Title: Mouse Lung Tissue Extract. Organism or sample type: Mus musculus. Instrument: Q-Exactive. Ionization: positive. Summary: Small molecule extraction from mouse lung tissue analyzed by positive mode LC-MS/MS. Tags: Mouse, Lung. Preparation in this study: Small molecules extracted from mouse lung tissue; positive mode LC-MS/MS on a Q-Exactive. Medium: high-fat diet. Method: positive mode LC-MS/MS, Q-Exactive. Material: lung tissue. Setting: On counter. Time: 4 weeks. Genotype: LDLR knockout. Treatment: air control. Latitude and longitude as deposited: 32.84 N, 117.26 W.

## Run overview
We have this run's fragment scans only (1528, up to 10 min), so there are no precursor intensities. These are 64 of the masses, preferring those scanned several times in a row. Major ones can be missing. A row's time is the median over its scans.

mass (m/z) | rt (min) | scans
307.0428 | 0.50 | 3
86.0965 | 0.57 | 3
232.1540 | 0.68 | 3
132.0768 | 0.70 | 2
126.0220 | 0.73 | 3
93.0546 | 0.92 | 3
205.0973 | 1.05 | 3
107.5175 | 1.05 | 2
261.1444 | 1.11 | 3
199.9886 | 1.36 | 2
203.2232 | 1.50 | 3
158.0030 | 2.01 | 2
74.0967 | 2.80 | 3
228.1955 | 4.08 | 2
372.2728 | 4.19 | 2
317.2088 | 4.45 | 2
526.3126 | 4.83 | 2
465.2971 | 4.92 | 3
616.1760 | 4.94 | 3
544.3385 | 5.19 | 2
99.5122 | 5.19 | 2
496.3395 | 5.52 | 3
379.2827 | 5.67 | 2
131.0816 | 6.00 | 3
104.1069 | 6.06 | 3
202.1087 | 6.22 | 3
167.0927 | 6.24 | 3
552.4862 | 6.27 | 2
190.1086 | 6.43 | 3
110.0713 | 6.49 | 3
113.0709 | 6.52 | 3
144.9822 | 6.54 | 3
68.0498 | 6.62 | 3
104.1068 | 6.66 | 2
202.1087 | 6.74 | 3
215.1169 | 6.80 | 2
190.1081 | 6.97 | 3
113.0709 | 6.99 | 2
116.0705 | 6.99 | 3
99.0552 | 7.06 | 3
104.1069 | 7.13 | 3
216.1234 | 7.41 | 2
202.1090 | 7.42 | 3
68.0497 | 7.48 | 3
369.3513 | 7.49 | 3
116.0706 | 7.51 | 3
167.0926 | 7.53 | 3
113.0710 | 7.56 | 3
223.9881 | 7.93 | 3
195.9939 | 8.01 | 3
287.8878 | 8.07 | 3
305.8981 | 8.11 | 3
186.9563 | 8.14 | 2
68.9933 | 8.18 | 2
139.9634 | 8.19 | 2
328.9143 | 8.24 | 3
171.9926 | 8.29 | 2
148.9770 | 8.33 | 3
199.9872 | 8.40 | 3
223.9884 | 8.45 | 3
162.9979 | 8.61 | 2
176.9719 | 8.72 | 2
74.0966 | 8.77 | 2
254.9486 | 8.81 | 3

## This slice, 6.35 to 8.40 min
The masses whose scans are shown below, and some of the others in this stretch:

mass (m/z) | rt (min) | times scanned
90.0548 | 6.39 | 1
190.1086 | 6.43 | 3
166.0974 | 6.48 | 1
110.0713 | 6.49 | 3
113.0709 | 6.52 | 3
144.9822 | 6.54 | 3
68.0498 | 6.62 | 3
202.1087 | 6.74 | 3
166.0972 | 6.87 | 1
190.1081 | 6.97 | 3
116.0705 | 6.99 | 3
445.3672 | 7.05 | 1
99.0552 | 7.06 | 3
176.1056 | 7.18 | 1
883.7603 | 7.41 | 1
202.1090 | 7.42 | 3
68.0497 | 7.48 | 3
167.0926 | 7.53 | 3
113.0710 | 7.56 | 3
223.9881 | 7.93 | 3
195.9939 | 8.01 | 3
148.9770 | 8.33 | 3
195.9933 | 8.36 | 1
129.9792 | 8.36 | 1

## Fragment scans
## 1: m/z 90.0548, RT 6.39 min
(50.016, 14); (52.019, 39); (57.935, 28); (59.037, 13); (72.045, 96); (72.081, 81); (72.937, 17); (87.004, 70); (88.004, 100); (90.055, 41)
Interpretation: Likely formula C3H7NO2 ([M+H]+, ion C3H8NO2+). Much of the strong signal is not assigned to this ion.

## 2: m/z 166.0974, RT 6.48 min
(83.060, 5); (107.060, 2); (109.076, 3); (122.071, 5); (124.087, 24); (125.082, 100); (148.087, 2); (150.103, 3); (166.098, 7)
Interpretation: C8H12N3O+ fits the precursor's mass; [M+H]+ of C8H11N3O. Structure not assigned.
Peak formulas, by exact mass:
  m/z 166.098 C8H12N3O+ (precursor)
  m/z 124.087 C6H10N3+ (C2H2O lost)
  m/z 122.071 C6H8N3+ (C2H4O lost)
  m/z 83.060 C4H7N2+ (C4H5NO lost)

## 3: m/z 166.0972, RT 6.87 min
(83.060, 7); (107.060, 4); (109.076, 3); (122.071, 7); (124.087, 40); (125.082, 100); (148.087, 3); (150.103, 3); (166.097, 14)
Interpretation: C8H12N3O+ fits the precursor's mass; [M+H]+ of C8H11N3O. Structure not assigned.
Peak formulas, by exact mass:
  m/z 166.097 C8H12N3O+ (precursor)
  m/z 124.087 C6H10N3+ (C2H2O lost)
  m/z 122.071 C6H8N3+ (C2H4O lost)
  m/z 83.060 C4H7N2+ (C4H5NO lost)

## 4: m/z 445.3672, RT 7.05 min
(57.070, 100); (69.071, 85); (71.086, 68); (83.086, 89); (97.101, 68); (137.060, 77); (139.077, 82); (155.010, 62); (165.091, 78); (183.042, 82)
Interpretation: Composition C29H49O3+; not identified further. Confidence 0.98.
Ranked candidates for C29H48O3 [M+H]+:
  CC(=CC(=O)c1c(C)c(O)c(C)c(C)c1O)CCCC(C)CCCC(C)CCCC(C)C: 0.06
  CC(=CCC1=C(C)C(=O)C2(C)OC2(C)C1=O)CCCC(C)CCCC(C)CCCC(C)C: 0.03
  Cc1c(C)c2c(c(C=O)c1O)CCC(C)(CCCC(C)CCCC(C)CCCC(C)C)O2: 0.03
  Cc1cc2c(c(C)c1O)C(=O)CC(C)(CCCC(C)CCCC(C)CCCCC(C)C)O2 (in silico): 0.03
  other: 0.85
Peak formulas, by exact mass:
  m/z 165.091 C10H13O2+
  m/z 137.060 C8H9O2+
  m/z 97.101 C7H13+
  m/z 83.086 C6H11+
  m/z 71.086 C5H11+
  m/z 69.071 C5H9+
  m/z 57.070 C4H9+

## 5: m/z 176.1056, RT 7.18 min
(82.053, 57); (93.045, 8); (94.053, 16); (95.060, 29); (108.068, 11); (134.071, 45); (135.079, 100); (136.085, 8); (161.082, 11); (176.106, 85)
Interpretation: Composition C9H15NNaO+; not identified further. This ion alone may not settle the call. Confidence 0.92.

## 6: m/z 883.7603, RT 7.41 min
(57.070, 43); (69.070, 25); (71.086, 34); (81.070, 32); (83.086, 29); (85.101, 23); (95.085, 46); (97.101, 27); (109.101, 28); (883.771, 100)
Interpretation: Ion formula probably C55H102NaO6+.

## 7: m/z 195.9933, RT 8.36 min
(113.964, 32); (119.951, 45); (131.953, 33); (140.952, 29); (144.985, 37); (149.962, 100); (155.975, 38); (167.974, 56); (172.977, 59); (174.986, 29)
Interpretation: Reads as inorganic or metal-containing ion. Confidence 0.80.

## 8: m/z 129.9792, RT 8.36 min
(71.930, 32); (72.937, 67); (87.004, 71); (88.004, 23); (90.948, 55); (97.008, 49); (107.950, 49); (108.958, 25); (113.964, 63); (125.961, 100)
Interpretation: No confident formula. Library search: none.

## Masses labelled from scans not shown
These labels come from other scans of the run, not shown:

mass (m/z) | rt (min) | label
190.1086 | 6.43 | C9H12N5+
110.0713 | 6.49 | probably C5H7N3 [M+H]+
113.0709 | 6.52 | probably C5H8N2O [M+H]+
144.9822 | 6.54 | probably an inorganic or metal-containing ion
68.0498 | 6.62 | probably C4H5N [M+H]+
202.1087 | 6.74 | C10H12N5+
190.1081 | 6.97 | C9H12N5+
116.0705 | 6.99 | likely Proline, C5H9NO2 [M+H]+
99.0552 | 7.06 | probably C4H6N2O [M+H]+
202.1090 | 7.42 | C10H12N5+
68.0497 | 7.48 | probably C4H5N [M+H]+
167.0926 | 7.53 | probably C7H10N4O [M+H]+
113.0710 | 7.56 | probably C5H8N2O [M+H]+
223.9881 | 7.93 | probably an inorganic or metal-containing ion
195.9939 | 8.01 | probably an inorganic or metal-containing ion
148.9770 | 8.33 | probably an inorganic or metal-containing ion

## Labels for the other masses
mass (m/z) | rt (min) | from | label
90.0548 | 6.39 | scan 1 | probably C3H7NO2 [M+H]+ (the spectrum may be mixed)
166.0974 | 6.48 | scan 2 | probably C8H11N3O [M+H]+
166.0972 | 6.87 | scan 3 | probably C8H11N3O [M+H]+
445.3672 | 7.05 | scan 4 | C29H49O3+
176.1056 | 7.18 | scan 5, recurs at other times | probably C9H15NNaO+ (perhaps background, or a peak's tail)
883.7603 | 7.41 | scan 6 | perhaps an isotope peak of C55H102NaO6+
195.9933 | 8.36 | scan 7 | probably an inorganic or metal-containing ion
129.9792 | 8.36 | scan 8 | unlabelled